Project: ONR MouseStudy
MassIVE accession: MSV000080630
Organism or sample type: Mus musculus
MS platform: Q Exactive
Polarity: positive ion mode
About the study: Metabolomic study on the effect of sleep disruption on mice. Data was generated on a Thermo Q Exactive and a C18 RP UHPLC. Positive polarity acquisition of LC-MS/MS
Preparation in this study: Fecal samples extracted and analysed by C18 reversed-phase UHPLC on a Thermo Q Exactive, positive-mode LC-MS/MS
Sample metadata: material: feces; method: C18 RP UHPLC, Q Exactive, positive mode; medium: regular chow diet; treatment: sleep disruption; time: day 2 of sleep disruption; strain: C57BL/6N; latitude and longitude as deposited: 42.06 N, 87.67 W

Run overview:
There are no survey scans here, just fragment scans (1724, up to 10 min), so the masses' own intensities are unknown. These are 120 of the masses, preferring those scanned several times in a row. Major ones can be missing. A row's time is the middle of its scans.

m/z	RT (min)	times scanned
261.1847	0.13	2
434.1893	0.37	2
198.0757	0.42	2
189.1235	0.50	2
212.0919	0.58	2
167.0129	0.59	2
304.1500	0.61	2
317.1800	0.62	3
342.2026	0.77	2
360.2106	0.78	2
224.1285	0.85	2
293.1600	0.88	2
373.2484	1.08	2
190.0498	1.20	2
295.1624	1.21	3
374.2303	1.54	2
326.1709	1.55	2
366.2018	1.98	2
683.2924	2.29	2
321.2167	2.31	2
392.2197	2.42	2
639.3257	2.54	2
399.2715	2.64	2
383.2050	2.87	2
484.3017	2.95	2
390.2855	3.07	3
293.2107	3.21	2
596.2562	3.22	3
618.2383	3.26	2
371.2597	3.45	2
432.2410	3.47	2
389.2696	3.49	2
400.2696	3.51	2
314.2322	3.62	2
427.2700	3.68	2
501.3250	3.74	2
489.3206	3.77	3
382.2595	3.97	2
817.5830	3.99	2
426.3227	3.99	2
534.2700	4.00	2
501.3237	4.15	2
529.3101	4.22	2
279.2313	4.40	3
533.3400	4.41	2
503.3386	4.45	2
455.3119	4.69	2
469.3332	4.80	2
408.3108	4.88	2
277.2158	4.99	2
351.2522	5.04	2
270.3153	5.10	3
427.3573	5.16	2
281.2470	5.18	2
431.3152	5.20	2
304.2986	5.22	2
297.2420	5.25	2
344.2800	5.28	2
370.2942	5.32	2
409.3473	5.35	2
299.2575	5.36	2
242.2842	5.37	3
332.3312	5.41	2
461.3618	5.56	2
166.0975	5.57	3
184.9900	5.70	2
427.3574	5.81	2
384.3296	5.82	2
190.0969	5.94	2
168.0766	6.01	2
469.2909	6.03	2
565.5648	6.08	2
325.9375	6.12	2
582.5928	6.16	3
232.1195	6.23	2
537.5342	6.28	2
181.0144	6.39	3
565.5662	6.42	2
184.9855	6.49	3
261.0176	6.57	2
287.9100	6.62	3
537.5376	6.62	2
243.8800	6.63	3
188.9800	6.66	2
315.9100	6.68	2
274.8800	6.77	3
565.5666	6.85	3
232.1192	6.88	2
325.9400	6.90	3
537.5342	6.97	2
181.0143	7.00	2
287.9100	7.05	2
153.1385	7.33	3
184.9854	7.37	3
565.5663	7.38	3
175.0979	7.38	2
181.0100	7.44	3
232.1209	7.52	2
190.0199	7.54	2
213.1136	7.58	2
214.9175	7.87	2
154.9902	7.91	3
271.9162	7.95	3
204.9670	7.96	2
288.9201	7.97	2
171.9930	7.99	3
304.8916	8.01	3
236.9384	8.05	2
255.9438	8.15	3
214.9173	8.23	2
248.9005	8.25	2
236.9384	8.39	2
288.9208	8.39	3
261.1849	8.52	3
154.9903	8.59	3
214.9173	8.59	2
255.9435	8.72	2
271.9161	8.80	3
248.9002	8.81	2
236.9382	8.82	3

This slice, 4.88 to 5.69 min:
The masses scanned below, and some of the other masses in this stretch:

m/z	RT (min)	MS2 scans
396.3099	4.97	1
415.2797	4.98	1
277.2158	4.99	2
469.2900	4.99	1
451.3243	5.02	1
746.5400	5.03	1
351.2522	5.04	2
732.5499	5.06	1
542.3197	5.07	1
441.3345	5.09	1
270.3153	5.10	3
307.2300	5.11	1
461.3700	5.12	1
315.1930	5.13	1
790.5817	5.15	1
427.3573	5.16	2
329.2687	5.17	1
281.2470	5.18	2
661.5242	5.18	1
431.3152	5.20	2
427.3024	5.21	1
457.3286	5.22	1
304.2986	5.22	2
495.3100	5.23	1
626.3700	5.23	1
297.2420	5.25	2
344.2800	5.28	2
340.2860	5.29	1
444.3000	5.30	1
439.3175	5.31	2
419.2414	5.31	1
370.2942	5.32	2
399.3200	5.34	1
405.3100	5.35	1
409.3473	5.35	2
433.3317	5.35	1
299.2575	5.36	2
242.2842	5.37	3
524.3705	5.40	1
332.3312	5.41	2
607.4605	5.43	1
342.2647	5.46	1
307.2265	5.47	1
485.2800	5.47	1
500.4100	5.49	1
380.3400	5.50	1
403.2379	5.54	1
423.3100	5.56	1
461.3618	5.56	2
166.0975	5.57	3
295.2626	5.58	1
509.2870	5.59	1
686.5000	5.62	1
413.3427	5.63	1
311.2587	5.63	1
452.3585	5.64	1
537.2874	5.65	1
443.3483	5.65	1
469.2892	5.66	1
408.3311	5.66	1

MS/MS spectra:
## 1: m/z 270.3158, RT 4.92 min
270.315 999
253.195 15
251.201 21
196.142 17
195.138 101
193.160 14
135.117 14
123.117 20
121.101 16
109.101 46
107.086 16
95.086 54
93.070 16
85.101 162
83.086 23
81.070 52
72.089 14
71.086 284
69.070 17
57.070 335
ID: Composition C18H40N+; not identified further. Confidence 1.00. Class: Organonitrogen compounds.
Peaks: 270.315 = precursor | 85.101 = C6H13+ | 83.086 = C6H11+ | 71.086 = C5H11+ | 69.070 = C5H9+ | 57.070 = C4H9+

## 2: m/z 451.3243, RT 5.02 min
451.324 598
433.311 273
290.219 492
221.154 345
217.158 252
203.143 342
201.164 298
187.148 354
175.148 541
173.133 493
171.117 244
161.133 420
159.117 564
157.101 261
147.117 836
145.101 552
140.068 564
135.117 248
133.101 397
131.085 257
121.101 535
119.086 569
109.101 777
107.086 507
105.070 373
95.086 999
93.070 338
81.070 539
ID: Tentative composition C30H43O3+. Confidence 0.78.
Peaks: 451.324 = precursor | 433.311 = C30H41O2+ loss of H2O | 221.154 = C14H21O2+ | 217.158 = C15H21O+ | 203.143 = C14H19O+ | 201.164 = C15H21+ | 187.148 = C14H19+ | 175.148 = C13H19+ | 173.133 = C13H17+ | 171.117 = C13H15+ | 161.133 = C12H17+ | 159.117 = C12H15+ | 157.101 = C12H13+ | 147.117 = C11H15+ | 145.101 = C11H13+ | 135.117 = C10H15+ | 133.101 = C10H13+ | 131.085 = C10H11+ | 121.101 = C9H13+ | 119.086 = C9H11+ | 109.101 = C8H13+ | 107.086 = C8H11+ | 105.070 = C8H9+ | 95.086 = C7H11+ | 93.070 = C7H9+ | 81.070 = C6H9+

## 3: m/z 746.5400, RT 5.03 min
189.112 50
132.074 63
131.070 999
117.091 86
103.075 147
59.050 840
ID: Fragments with one fitting formula: 59.050 C3H7O+. Formula candidates: C40H76NO11+ 0.42. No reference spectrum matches.

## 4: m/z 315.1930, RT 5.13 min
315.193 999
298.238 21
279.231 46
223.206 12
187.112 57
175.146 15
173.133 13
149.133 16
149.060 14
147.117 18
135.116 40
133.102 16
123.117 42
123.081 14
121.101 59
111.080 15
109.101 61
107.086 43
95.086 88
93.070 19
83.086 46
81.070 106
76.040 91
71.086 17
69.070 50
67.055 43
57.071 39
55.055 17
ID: Composition C18H28NaO3+; not identified further. Another ion of the same compound would help confirm this. Confidence 0.97.
Peaks: 315.193 = precursor | 223.206 = C15H27O+ loss of C3HNaO2 | 187.112 = C13H15O+ | 173.133 = C13H17+ | 149.133 = C11H17+ | 149.060 = C9H9O2+ | 147.117 = C11H15+ | 135.116 = C10H15+ | 133.102 = C10H13+ | 123.117 = C9H15+ | 123.081 = C8H11O+ | 121.101 = C9H13+ | 111.080 = C7H11O+ | 109.101 = C8H13+ | 107.086 = C8H11+ | 95.086 = C7H11+ | 93.070 = C7H9+ | 83.086 = C6H11+ | 81.070 = C6H9+ | 71.086 = C5H11+ | 69.070 = C5H9+ | 67.055 = C5H7+ | 57.071 = C4H9+ | 55.055 = C4H7+

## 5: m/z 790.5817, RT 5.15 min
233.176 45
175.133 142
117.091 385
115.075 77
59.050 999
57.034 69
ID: Likely CC(O)COC(C)COC(C)COC(C)COC(C)COC(C)COC(C)COC(C)COC(C)COC(C)COC(C)COC(C)COC(C)CO (C39H80O14, [M+NH4]+). Confidence 0.77. Class: Organooxygen compounds.
Structure candidates for C39H80O14 [M+NH4]+, most likely first: 0.77 CC(O)COC(C)COC(C)COC(C)COC(C)COC(C)COC(C)COC(C)COC(C)COC(C)COC(C)COC(C)COC(C)CO | 0.23 none of these
Peaks: 233.176 = C12H25O4+ | 175.133 = C9H19O3+ | 117.091 = C6H13O2+ | 115.075 = C6H11O2+ | 59.050 = C3H7O+ | 57.034 = C3H5O+

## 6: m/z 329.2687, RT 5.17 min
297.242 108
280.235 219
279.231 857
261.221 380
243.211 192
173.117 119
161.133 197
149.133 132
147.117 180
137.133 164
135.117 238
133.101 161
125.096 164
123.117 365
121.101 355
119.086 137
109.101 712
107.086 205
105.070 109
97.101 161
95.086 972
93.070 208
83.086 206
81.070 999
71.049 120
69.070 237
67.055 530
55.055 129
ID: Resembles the [M+H]+ spectrum of FA 18:1;O2 (m/z 315.2530); the precursor differs by +CH2. Formula C19H36O4, [M+H]+. Suggests one more CH2 (methylated form or homolog). The link is tentative.
Peaks: 279.231 = C18H31O2+ | 261.221 = C18H29O+ | 161.133 = C12H17+ | 149.133 = C11H17+ | 147.117 = C11H15+ | 137.133 = C10H17+ | 135.117 = C10H15+ | 133.101 = C10H13+ | 125.096 = C8H13O+ | 123.117 = C9H15+ | 121.101 = C9H13+ | 119.086 = C9H11+ | 109.101 = C8H13+ | 107.086 = C8H11+ | 105.070 = C8H9+ | 97.101 = C7H13+ | 95.086 = C7H11+ | 93.070 = C7H9+ | 83.086 = C6H11+ | 81.070 = C6H9+ | 71.049 = C4H7O+ | 69.070 = C5H9+ | 67.055 = C5H7+ | 55.055 = C4H7+

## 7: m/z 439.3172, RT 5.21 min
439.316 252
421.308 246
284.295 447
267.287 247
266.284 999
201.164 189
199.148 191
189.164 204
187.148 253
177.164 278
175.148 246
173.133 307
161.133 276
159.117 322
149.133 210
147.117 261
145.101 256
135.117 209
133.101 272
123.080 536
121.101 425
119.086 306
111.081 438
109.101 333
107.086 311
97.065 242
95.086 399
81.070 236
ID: The ion is best explained as C24H43N2O5+.
Peaks: 439.316 = precursor | 421.308 = C24H41N2O4+ loss of H2O | 284.295 = C18H38NO+ | 266.284 = C18H36N+ | 201.164 = C15H21+ | 199.148 = C15H19+ | 189.164 = C14H21+ | 187.148 = C14H19+ | 177.164 = C13H21+ | 175.148 = C13H19+ | 173.133 = C13H17+ | 161.133 = C12H17+ | 159.117 = C12H15+ | 149.133 = C11H17+ | 147.117 = C11H15+ | 145.101 = C11H13+ | 135.117 = C10H15+ | 133.101 = C10H13+ | 123.080 = C8H11O+ | 121.101 = C9H13+ | 119.086 = C9H11+ | 111.081 = C7H11O+ | 109.101 = C8H13+ | 107.086 = C8H11+ | 97.065 = C6H9O+ | 95.086 = C7H11+ | 81.070 = C6H9+

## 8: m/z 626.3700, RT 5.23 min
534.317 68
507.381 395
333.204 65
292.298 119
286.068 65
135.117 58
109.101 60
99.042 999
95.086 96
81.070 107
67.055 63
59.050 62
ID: Fragments with one fitting formula: 135.117 C10H15+, 109.101 C8H13+, 95.086 C7H11+, 81.070 C6H9+, 67.055 C5H7+, 59.050 C3H7O+. No formula scored well. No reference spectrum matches.

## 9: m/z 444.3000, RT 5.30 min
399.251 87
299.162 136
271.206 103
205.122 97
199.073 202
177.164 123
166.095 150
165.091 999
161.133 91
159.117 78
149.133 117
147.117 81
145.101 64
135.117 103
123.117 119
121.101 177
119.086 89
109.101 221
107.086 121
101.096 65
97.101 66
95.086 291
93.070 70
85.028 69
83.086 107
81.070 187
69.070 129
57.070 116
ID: Fragments with one fitting formula: 161.133 C12H17+, 159.117 C12H15+, 149.133 C11H17+, 147.117 C11H15+, 145.101 C11H13+, 135.117 C10H15+, 123.117 C9H15+, 121.101 C9H13+, 119.086 C9H11+, 109.101 C8H13+, 107.086 C8H11+, 97.101 C7H13+, 95.086 C7H11+, 93.070 C7H9+, 85.028 C4H5O2+, 83.086 C6H11+, 81.070 C6H9+, 69.070 C5H9+, 57.070 C4H9+. No formula scored well. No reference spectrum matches.

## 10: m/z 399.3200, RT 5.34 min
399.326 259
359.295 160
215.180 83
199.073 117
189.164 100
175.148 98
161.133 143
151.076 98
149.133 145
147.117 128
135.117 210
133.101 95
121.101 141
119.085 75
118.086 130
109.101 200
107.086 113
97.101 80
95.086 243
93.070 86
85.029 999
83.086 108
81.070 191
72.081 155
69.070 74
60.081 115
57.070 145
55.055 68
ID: Level 4: C22H42N2O4 | [M+H]+.
Peaks: 399.326 = precursor | 215.180 = C16H23+ | 189.164 = C14H21+ | 175.148 = C13H19+ | 161.133 = C12H17+ | 151.076 = C9H11O2+ | 149.133 = C11H17+ | 147.117 = C11H15+ | 135.117 = C10H15+ | 133.101 = C10H13+ | 121.101 = C9H13+ | 119.085 = C9H11+ | 118.086 = C5H12NO2+ | 109.101 = C8H13+ | 107.086 = C8H11+ | 97.101 = C7H13+ | 95.086 = C7H11+ | 93.070 = C7H9+ | 85.029 = C4H5O2+ | 83.086 = C6H11+ | 81.070 = C6H9+ | 72.081 = C4H10N+ | 69.070 = C5H9+ | 60.081 = C3H10N+ | 57.070 = C4H9+ | 55.055 = C4H7+

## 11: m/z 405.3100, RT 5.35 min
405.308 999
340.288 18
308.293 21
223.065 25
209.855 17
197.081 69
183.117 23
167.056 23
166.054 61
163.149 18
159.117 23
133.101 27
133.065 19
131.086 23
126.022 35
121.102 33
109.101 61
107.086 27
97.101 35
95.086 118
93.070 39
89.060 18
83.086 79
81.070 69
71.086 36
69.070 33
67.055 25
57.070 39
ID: Fragments with one fitting formula: 163.149 C12H19+, 159.117 C12H15+, 133.101 C10H13+, 131.086 C10H11+, 121.102 C9H13+, 109.101 C8H13+, 107.086 C8H11+, 97.101 C7H13+, 95.086 C7H11+, 93.070 C7H9+, 89.060 C4H9O2+, 83.086 C6H11+, 81.070 C6H9+, 71.086 C5H11+, 69.070 C5H9+, 67.055 C5H7+, 57.070 C4H9+. Possible markers: 89.060 (polyethylene glycol unit). No formula scored well. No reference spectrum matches.

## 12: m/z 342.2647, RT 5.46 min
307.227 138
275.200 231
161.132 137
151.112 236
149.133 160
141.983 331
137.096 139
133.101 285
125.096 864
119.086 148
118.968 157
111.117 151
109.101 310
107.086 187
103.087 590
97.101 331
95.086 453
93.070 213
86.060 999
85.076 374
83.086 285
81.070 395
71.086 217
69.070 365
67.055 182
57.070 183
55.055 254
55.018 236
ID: Composition C19H36NO4+; not identified further. Confidence 0.99.
Peaks: 307.227 = C19H31O3+ loss of H2O + NH3 | 275.200 = C18H27O2+ | 161.132 = C12H17+ | 151.112 = C10H15O+ | 149.133 = C11H17+ | 137.096 = C9H13O+ | 133.101 = C10H13+ | 125.096 = C8H13O+ | 119.086 = C9H11+ | 111.117 = C8H15+ | 109.101 = C8H13+ | 107.086 = C8H11+ | 97.101 = C7H13+ | 95.086 = C7H11+ | 93.070 = C7H9+ | 83.086 = C6H11+ | 81.070 = C6H9+ | 71.086 = C5H11+ | 69.070 = C5H9+ | 67.055 = C5H7+ | 57.070 = C4H9+ | 55.055 = C4H7+ | 55.018 = C3H3O+

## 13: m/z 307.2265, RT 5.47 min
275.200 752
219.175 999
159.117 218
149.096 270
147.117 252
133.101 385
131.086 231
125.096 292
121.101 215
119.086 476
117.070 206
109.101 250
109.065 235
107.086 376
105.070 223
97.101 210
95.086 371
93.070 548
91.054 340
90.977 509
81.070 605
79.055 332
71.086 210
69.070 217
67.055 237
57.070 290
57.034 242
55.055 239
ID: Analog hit: FA 18:3;O2 | [M+H-H2O]+ | delta +14.0157 | +CH2. Ion formula C19H31O3+. The formula is firmer than the structure.
Peaks: 275.200 = C18H27O2+ loss of CH4O | 159.117 = C12H15+ | 149.096 = C10H13O+ | 147.117 = C11H15+ | 133.101 = C10H13+ | 131.086 = C10H11+ | 125.096 = C8H13O+ | 121.101 = C9H13+ | 119.086 = C9H11+ | 117.070 = C9H9+ | 109.101 = C8H13+ | 109.065 = C7H9O+ | 107.086 = C8H11+ | 105.070 = C8H9+ | 97.101 = C7H13+ | 95.086 = C7H11+ | 93.070 = C7H9+ | 91.054 = C7H7+ | 81.070 = C6H9+ | 79.055 = C6H7+ | 69.070 = C5H9+ | 67.055 = C5H7+ | 57.034 = C3H5O+ | 55.055 = C4H7+

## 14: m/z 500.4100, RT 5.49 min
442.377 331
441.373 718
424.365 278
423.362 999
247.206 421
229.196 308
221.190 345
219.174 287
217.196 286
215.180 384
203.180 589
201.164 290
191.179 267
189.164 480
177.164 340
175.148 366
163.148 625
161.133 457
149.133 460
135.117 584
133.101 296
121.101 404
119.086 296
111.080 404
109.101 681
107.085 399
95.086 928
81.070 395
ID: Tentative composition C32H54NO3+. Confidence 0.76.
Peaks: 441.373 = C30H49O2+ loss of C2H5NO | 423.362 = C30H47O+ loss of C2H7NO2 | 247.206 = C17H27O+ | 229.196 = C17H25+ | 221.190 = C15H25O+ | 219.174 = C15H23O+ | 217.196 = C16H25+ | 215.180 = C16H23+ | 203.180 = C15H23+ | 201.164 = C15H21+ | 191.179 = C14H23+ | 189.164 = C14H21+ | 177.164 = C13H21+ | 175.148 = C13H19+ | 163.148 = C12H19+ | 161.133 = C12H17+ | 149.133 = C11H17+ | 135.117 = C10H15+ | 133.101 = C10H13+ | 121.101 = C9H13+ | 119.086 = C9H11+ | 111.080 = C7H11O+ | 109.101 = C8H13+ | 107.085 = C8H11+ | 95.086 = C7H11+ | 81.070 = C6H9+

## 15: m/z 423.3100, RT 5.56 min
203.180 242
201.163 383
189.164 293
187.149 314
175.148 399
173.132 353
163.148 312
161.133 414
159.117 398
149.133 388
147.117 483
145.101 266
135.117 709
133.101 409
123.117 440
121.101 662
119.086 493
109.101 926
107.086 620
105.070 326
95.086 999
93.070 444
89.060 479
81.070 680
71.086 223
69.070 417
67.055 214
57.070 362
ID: Formula candidates: C25H43O5+ 0.89. Assuming C25H43O5+: assigned product ions: 203.180 C15H23+, 201.163 C15H21+, 189.164 C14H21+, 187.149 C14H19+, 175.148 C13H19+, 173.132 C13H17+, 163.148 C12H19+, 161.133 C12H17+, 159.117 C12H15+, 149.133 C11H17+, 147.117 C11H15+, 145.101 C11H13+, 135.117 C10H15+, 133.101 C10H13+, 123.117 C9H15+, 121.101 C9H13+, 119.086 C9H11+, 109.101 C8H13+, 107.086 C8H11+, 105.070 C8H9+, 95.086 C7H11+, 93.070 C7H9+, 81.070 C6H9+, 71.086 C5H11+, 69.070 C5H9+, 67.055 C5H7+, 57.070 C4H9+. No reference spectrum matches.

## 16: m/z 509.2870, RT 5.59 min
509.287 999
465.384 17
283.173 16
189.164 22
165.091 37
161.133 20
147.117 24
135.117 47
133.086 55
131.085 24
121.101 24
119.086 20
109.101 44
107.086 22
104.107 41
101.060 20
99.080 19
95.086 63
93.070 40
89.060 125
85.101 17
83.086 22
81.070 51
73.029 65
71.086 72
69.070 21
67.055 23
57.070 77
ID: Composition C29H42NaO6+; not identified further. Confidence 0.98. Class: Prenol lipids. Another ion of the same compound would help confirm this.
Peaks: 509.287 = precursor | 189.164 = C14H21+ | 165.091 = C10H13O2+ | 161.133 = C12H17+ | 147.117 = C11H15+ | 135.117 = C10H15+ | 131.085 = C10H11+ | 121.101 = C9H13+ | 119.086 = C9H11+ | 109.101 = C8H13+ | 107.086 = C8H11+ | 101.060 = C5H9O2+ | 99.080 = C6H11O+ | 95.086 = C7H11+ | 93.070 = C7H9+ | 85.101 = C6H13+ | 83.086 = C6H11+ | 81.070 = C6H9+ | 73.029 = C3H5O2+ | 71.086 = C5H11+ | 69.070 = C5H9+ | 67.055 = C5H7+ | 57.070 = C4H9+

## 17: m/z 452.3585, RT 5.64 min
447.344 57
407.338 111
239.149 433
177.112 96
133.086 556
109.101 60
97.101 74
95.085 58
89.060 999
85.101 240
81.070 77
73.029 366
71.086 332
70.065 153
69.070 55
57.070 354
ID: C23H50NO7+; most likely C23H46O7 as [M+NH4]+. No structure assigned. Confidence 0.84. Class: Carboxylic acids and derivatives.
Structure candidates for C23H46O7 [M+NH4]+, most likely first: 0.09 CCCCCCCCCCCCOCCOCCOCCOCCOCCOC=O (in silico) | 0.07 C=CCCCCCCCCCOCCOCCOCCOCCOCCOCCO | 0.84 none of these
Peaks: 407.338 = C22H47O6+ loss of CH3NO | 239.149 = C10H23O6+ | 177.112 = C8H17O4+ | 133.086 = C6H13O3+ | 109.101 = C8H13+ | 97.101 = C7H13+ | 95.085 = C7H11+ | 89.060 = C4H9O2+ | 85.101 = C6H13+ | 81.070 = C6H9+ | 73.029 = C3H5O2+ | 71.086 = C5H11+ | 69.070 = C5H9+ | 57.070 = C4H9+

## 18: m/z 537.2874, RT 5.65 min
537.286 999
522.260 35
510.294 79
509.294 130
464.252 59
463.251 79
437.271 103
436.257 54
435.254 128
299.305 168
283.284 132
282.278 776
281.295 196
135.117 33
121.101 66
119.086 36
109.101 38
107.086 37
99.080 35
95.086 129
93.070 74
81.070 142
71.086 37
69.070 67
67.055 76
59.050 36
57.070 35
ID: C33H37N4O3+; most likely C33H36N4O3 as [M+H]+. No structure assigned.

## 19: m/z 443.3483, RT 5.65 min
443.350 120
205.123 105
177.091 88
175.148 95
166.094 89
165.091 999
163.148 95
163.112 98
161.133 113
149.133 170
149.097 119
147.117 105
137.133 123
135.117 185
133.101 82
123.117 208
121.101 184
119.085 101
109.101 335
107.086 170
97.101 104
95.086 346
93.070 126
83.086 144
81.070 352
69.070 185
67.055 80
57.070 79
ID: Formula candidates: C24H47N2O5+ 0.76. Assuming C24H47N2O5+: peaks explained: 205.123 C13H17O2+, 177.091 C11H13O2+, 175.148 C13H19+, 165.091 C10H13O2+, 163.148 C12H19+, 163.112 C11H15O+, 161.133 C12H17+, 149.133 C11H17+, 149.097 C10H13O+, 147.117 C11H15+, 137.133 C10H17+, 135.117 C10H15+, 133.101 C10H13+, 123.117 C9H15+, 121.101 C9H13+, 119.085 C9H11+, 109.101 C8H13+, 107.086 C8H11+, 97.101 C7H13+, 95.086 C7H11+, 93.070 C7H9+, 83.086 C6H11+, 81.070 C6H9+, 69.070 C5H9+, 67.055 C5H7+, 57.070 C4H9+. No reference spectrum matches. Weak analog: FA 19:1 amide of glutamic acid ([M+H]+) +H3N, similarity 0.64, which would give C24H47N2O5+.

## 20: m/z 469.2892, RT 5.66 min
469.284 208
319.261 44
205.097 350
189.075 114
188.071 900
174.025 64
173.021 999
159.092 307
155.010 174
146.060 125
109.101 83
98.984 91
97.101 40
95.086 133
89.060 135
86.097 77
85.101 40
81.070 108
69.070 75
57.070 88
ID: Tentative composition C22H46O8P+. A better scan would help confirm this.

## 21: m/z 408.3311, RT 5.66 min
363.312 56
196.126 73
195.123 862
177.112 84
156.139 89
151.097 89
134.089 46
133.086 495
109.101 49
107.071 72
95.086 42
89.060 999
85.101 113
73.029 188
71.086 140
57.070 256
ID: Tentatively 2-[2-[2-(2-dodecoxyethoxy)ethoxy]ethoxy]ethyl formate, CCCCCCCCCCCCOCCOCCOCCOCCOC=O or a related isomer (C21H42O6, [M+NH4]+). Confidence 0.69. Class: Carboxylic acids and derivatives.
Peaks: 363.312 = C20H43O5+ loss of CH3NO | 195.123 = C8H19O5+ | 156.139 = C9H18NO+ | 151.097 = C6H15O4+ | 109.101 = C8H13+ | 107.071 = C4H11O3+ | 95.086 = C7H11+ | 85.101 = C6H13+ | 73.029 = C3H5O2+ | 71.086 = C5H11+ | 57.070 = C4H9+

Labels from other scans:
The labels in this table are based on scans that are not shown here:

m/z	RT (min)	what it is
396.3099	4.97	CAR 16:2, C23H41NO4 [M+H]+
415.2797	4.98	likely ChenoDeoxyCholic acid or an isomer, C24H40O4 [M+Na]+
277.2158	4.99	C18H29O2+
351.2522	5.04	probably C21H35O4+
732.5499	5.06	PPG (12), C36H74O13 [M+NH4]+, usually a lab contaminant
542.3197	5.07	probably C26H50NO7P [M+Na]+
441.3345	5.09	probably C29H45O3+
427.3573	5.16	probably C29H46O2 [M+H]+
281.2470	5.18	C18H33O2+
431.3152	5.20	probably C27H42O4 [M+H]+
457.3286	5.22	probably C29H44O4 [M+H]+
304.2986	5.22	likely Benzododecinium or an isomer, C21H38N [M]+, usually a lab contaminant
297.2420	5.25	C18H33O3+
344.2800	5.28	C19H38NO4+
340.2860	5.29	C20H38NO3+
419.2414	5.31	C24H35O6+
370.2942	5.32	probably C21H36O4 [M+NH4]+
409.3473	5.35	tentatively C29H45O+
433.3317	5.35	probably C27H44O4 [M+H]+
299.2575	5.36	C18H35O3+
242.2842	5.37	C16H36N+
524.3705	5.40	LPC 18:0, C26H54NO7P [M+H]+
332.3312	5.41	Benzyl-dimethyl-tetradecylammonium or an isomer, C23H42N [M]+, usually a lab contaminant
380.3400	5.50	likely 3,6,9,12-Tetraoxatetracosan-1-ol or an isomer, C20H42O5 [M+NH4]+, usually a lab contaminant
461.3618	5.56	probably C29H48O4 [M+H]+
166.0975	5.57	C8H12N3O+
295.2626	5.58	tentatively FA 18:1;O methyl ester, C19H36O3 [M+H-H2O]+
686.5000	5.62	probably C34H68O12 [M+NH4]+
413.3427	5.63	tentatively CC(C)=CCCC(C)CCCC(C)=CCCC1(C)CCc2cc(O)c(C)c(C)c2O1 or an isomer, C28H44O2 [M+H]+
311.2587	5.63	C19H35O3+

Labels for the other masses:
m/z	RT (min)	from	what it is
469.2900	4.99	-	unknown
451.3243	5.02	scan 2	tentatively C30H43O3+
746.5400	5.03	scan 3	unknown
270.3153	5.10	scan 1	C18H40N+
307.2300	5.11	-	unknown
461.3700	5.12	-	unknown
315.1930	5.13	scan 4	probably C18H28NaO3+
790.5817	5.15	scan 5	likely CC(O)COC(C)COC(C)COC(C)COC(C)COC(C)COC(C)COC(C)COC(C)COC(C)COC(C)COC(C)COC(C)CO, C39H80O14 [M+NH4]+, usually a lab contaminant
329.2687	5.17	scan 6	probably C19H36O4 [M+H]+
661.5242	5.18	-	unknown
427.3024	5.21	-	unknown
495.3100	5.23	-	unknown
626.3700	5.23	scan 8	unknown
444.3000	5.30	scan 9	unknown
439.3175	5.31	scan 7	C24H43N2O5+
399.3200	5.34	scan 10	probably C22H42N2O4 [M+H]+
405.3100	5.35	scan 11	unknown
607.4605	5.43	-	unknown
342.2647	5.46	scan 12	C19H36NO4+
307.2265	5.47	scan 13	C19H31O3+
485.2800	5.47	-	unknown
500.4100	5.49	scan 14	tentatively C32H54NO3+
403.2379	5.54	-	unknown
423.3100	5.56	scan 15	unknown
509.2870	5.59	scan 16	probably C29H42NaO6+
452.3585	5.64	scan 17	probably C23H46O7 [M+NH4]+
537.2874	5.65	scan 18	probably C33H36N4O3 [M+H]+
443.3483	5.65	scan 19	unknown
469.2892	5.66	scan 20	tentatively C22H46O8P+
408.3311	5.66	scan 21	tentatively 2-[2-[2-(2-dodecoxyethoxy)ethoxy]ethoxy]ethyl formate or an isomer, C21H42O6 [M+NH4]+, usually a lab contaminant